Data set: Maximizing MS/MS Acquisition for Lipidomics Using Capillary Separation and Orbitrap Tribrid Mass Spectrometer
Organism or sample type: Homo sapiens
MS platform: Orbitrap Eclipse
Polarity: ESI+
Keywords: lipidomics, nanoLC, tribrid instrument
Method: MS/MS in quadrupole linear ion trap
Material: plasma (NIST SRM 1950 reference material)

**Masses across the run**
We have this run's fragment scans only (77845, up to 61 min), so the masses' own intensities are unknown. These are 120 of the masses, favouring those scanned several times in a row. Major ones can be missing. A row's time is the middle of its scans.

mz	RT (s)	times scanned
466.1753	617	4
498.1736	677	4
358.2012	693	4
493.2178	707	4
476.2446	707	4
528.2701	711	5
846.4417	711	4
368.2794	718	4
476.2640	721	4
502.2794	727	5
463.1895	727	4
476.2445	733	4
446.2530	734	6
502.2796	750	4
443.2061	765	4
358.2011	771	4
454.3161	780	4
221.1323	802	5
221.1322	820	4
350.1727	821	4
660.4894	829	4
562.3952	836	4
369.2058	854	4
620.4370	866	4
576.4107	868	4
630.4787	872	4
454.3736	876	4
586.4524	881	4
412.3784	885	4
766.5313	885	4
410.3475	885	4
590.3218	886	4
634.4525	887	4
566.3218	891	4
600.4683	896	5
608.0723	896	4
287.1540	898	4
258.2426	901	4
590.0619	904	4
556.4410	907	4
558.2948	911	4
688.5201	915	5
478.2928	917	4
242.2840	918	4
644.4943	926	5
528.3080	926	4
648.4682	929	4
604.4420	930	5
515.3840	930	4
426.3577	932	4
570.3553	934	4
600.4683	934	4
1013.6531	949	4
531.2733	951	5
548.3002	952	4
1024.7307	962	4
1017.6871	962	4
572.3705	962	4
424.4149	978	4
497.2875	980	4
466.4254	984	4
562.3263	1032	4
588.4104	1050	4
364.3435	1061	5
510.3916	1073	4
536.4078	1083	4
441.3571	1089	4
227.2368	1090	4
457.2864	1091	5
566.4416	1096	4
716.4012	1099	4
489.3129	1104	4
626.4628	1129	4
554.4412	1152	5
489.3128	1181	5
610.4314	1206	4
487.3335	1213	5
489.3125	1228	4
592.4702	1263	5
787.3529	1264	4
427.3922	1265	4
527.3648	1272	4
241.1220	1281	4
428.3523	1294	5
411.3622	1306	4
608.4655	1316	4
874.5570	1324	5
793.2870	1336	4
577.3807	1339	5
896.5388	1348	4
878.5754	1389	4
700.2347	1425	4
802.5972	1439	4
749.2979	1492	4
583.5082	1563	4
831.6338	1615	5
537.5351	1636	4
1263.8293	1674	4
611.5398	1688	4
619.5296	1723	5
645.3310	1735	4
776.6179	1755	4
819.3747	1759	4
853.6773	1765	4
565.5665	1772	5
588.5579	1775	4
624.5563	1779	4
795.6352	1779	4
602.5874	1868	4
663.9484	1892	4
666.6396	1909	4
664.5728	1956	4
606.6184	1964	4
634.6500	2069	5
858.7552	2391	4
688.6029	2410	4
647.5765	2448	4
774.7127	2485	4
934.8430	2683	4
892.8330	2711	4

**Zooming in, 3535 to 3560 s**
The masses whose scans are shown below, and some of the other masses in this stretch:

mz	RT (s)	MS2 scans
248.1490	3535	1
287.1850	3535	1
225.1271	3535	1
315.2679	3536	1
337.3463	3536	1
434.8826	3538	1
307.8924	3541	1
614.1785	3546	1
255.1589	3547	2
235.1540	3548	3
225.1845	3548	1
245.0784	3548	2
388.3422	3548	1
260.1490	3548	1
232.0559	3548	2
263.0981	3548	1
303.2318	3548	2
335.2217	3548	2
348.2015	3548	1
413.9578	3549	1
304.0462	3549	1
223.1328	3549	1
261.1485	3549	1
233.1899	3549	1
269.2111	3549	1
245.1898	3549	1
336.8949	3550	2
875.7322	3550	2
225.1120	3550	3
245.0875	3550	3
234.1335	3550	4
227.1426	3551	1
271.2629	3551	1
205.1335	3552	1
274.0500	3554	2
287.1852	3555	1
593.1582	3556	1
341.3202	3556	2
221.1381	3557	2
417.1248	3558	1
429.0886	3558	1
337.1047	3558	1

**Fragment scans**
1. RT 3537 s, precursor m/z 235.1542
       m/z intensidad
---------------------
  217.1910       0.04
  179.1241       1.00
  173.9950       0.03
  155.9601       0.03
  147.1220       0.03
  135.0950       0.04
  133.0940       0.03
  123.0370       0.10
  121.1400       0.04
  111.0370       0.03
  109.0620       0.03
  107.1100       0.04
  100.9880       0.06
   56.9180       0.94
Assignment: Composition C11H23O5+; not identified further. This scan alone may not settle the call.

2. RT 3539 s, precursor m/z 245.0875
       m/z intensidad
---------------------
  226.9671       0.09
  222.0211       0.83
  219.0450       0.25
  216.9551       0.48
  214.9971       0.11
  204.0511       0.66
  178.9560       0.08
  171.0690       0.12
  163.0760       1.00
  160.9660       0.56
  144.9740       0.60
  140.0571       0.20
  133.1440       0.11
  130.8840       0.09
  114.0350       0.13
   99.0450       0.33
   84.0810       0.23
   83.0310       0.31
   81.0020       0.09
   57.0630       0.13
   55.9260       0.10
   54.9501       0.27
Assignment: Unassigned.

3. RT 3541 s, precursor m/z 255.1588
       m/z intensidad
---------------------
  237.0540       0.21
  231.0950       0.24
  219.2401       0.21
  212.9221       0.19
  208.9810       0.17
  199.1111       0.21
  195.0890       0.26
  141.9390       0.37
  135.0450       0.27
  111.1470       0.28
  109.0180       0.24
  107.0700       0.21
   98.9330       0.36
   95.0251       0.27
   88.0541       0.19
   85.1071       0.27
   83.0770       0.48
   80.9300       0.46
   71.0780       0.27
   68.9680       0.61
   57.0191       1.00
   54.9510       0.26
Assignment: Unknown.

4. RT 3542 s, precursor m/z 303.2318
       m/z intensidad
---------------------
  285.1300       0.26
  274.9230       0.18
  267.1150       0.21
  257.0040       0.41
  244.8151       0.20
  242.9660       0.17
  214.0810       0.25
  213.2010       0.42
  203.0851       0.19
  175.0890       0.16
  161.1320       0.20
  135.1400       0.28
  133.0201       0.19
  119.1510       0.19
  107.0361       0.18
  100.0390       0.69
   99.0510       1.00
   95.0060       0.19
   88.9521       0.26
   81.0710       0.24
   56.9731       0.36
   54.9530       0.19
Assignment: Tentative composition C20H31O2+. Some main peaks are unassigned, so the spectrum may be mixed.

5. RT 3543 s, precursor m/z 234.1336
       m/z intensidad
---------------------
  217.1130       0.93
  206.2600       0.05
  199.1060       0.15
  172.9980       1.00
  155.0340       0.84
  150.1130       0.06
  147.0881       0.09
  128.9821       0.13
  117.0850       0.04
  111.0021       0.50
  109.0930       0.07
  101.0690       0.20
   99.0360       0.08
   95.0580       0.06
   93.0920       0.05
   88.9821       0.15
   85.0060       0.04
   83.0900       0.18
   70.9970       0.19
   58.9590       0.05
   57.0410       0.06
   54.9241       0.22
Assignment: Tentative composition C10H20NO5+. This scan alone may not settle the call. Some main peaks are unassigned, so the spectrum may be mixed.

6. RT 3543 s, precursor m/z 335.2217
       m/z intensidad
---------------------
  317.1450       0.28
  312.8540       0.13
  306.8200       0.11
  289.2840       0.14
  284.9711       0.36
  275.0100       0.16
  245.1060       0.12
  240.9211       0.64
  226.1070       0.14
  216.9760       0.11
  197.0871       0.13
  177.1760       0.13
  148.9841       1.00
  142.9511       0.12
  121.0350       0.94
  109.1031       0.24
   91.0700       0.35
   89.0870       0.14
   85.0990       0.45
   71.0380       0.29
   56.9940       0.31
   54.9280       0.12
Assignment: Tentative composition C20H31O4+.

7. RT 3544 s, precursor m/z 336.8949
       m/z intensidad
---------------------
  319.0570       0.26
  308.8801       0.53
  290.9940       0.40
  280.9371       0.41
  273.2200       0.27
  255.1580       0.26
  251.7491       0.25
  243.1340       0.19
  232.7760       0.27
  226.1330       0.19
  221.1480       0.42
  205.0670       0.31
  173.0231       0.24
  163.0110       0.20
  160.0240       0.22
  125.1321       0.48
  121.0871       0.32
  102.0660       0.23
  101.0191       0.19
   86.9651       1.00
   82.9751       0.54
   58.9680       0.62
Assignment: No annotation.

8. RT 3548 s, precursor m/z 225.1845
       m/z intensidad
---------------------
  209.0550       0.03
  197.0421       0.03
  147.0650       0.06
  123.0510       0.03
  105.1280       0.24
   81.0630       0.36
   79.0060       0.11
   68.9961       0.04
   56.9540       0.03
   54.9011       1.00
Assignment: Tentative composition C14H25O2+. This scan alone may not settle the call. Some main peaks are unassigned, so the spectrum may be mixed.

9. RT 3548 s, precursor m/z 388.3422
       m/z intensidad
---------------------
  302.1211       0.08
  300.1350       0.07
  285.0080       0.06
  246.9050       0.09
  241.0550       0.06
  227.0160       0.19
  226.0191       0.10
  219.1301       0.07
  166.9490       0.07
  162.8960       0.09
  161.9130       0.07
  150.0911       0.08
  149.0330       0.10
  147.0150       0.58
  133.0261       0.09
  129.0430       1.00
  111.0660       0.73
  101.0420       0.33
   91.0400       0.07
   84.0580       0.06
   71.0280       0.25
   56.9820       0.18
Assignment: Tentative composition C22H46NO4+. This scan alone may not settle the call. Some main peaks are unassigned, so the spectrum may be mixed.

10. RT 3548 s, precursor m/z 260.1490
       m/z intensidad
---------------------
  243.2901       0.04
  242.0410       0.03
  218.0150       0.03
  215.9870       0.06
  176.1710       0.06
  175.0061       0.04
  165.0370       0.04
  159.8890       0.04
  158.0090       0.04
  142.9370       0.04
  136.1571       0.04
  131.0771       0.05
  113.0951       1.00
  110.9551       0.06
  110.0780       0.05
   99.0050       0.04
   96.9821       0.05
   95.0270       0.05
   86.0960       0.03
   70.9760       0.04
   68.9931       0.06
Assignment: Tentative composition C12H22NO5+. Estimated probability 0.81.

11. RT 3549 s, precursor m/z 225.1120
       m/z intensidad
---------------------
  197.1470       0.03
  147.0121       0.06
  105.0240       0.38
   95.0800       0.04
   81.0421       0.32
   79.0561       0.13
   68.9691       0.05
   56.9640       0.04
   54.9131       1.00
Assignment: Composition C12H17O4+; not identified further. This scan alone may not settle the call. Some main peaks are unassigned, so the spectrum may be mixed.

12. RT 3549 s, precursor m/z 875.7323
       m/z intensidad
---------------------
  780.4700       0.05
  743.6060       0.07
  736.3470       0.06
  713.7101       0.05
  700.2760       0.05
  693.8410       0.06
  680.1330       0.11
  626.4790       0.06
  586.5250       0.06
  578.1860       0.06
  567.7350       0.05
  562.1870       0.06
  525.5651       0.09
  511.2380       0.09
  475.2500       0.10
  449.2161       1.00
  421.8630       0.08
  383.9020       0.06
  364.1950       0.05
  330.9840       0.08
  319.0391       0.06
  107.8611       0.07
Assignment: Tentative composition C52H100NaO8+. Another ion of the same compound would help confirm this.

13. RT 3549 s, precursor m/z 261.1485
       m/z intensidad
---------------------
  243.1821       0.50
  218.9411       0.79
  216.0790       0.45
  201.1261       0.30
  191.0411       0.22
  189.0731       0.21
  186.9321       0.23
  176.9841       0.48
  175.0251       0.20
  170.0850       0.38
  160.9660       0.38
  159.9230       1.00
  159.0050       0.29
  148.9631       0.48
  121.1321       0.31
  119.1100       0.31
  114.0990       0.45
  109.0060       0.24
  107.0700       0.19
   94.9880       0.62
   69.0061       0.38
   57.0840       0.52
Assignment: Precursor loses C2H4O2 to 201.1261, C3H9NO2 to 170.0850.

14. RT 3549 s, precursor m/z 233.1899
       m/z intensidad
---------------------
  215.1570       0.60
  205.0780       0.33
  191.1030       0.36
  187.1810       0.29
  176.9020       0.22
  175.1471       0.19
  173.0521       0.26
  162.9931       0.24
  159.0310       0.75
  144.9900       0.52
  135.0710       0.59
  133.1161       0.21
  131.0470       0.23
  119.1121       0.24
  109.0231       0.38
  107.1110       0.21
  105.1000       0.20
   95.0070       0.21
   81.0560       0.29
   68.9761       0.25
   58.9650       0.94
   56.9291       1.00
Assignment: Tentative composition C16H25O+. Some main peaks are unassigned, so the spectrum may be mixed.

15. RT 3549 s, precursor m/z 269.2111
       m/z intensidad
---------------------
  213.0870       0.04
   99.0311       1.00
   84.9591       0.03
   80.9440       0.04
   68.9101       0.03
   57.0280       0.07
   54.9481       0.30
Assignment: Tentative composition C16H29O3+. Another ion of the same compound would help confirm this. Some main peaks are unassigned, so the spectrum may be mixed.

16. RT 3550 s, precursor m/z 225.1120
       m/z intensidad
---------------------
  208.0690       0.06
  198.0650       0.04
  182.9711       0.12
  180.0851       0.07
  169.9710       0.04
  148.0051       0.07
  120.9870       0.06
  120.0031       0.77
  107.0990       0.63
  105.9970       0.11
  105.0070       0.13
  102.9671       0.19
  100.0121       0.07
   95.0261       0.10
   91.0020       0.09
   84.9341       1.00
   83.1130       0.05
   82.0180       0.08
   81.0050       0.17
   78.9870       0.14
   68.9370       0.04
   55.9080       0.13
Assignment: Composition C12H17O4+; not identified further. This scan alone may not settle the call. Some main peaks are unassigned, so the spectrum may be mixed.

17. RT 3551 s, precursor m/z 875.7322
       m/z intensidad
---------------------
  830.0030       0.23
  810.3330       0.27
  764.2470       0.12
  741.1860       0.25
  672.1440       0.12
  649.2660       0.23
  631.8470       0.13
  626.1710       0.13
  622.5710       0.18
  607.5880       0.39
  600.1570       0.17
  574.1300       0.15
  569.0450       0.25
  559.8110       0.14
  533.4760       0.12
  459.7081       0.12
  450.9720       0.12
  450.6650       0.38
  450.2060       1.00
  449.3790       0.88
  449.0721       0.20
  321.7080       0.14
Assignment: Tentative composition C52H100NaO8+. Another ion of the same compound would help confirm this. Some main peaks are unassigned, so the spectrum may be mixed.

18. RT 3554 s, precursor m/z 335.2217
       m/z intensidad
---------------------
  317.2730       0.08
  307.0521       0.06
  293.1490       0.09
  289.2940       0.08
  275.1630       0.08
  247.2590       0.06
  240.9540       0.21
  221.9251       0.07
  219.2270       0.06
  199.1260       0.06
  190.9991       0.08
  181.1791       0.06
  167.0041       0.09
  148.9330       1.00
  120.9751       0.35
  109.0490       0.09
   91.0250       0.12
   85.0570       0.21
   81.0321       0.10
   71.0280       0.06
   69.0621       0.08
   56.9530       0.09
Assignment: Tentative composition C20H31O4+.

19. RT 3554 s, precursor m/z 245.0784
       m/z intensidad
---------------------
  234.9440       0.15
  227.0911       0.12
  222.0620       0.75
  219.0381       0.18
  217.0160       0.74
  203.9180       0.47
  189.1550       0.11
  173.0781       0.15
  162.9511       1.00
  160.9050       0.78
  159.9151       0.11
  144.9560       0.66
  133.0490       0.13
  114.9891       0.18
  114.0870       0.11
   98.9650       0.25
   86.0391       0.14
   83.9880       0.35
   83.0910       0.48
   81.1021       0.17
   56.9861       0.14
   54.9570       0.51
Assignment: Not annotated.

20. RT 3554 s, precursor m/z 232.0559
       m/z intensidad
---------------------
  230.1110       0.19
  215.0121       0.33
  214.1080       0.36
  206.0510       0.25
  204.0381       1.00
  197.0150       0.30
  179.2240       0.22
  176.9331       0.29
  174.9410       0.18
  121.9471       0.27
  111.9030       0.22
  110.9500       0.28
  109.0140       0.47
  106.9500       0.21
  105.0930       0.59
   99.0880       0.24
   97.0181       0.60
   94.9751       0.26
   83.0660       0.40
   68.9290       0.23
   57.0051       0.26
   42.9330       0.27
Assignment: No confident match or formula.

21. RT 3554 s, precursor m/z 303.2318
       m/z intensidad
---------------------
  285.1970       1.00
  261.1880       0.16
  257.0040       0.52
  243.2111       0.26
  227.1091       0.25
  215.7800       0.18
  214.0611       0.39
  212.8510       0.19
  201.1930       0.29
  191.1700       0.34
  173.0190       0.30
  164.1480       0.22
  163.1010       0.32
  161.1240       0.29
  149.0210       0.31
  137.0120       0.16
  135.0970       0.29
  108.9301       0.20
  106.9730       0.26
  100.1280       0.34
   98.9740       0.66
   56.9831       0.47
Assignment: Precursor loses C2H4O2 to 243.2111. Tentative composition C20H31O2+. Some main peaks are unassigned, so the spectrum may be mixed.

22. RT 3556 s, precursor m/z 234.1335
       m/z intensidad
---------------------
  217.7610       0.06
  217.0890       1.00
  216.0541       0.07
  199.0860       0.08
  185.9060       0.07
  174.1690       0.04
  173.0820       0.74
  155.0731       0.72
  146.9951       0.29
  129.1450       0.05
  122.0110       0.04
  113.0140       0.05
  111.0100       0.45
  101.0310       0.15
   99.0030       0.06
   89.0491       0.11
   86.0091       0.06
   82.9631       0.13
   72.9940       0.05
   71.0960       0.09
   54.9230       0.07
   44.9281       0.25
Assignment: Tentative composition C10H20NO5+. This scan alone may not settle the call. Some main peaks are unassigned, so the spectrum may be mixed.

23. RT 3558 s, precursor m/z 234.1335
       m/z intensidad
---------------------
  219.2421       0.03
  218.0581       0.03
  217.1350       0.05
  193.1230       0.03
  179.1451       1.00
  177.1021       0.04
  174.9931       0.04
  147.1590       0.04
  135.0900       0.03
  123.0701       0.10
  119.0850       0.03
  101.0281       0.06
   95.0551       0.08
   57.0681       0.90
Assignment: Tentative composition C10H20NO5+. Some main peaks are unassigned, so the spectrum may be mixed.

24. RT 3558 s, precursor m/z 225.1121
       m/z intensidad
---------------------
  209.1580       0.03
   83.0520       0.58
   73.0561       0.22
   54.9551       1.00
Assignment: Composition C12H17O4+; not identified further. This scan alone may not settle the call. Some main peaks are unassigned, so the spectrum may be mixed.

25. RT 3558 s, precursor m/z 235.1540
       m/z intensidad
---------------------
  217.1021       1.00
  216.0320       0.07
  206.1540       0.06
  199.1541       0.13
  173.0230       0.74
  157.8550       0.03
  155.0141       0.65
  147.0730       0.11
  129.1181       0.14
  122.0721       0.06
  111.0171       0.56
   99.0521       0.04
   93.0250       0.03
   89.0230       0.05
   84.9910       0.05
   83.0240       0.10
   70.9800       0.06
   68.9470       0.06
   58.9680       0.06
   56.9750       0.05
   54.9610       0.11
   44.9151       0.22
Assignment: Composition C11H23O5+; not identified further. This scan alone may not settle the call. Some main peaks are unassigned, so the spectrum may be mixed.

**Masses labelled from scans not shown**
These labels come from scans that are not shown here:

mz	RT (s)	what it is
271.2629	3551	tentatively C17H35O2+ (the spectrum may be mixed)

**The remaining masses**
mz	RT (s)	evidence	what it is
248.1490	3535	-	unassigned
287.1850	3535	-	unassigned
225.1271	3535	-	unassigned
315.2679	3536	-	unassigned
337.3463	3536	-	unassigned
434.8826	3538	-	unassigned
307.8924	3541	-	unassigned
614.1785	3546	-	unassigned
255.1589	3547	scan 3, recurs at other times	unassigned (perhaps background, or a peak's tail)
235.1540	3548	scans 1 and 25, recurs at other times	probably C11H23O5+ (perhaps background, or a peak's tail)
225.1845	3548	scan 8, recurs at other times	tentatively C14H25O2+ (the spectrum may be mixed) (perhaps background, or a peak's tail)
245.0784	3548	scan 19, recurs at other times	unassigned (perhaps background, or a peak's tail)
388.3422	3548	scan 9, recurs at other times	tentatively C22H46NO4+ (the spectrum may be mixed) (perhaps background, or a peak's tail)
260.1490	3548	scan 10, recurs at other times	tentatively C12H22NO5+ (perhaps background, or a peak's tail)
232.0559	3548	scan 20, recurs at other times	unassigned (perhaps background, or a peak's tail)
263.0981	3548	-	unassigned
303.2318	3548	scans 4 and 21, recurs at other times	tentatively C20H31O2+ (the spectrum may be mixed) (perhaps background, or a peak's tail)
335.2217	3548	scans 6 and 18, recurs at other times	tentatively C20H31O4+ (perhaps background, or a peak's tail)
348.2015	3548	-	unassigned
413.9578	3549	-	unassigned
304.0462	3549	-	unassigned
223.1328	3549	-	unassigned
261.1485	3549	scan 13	unassigned
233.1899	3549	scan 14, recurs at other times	tentatively C16H25O+ (the spectrum may be mixed) (perhaps background, or a peak's tail)
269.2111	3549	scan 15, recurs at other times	tentatively C16H29O3+ (the spectrum may be mixed) (perhaps background, or a peak's tail)
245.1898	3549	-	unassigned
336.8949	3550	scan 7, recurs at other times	unassigned (perhaps background, or a peak's tail)
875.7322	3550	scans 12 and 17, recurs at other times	tentatively C52H100NaO8+ (perhaps background, or a peak's tail)
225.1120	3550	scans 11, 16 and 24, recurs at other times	probably C12H17O4+ (the spectrum may be mixed) (perhaps background, or a peak's tail)
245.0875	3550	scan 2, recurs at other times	unassigned (perhaps background, or a peak's tail)
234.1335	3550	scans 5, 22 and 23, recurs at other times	tentatively C10H20NO5+ (the spectrum may be mixed) (perhaps background, or a peak's tail)
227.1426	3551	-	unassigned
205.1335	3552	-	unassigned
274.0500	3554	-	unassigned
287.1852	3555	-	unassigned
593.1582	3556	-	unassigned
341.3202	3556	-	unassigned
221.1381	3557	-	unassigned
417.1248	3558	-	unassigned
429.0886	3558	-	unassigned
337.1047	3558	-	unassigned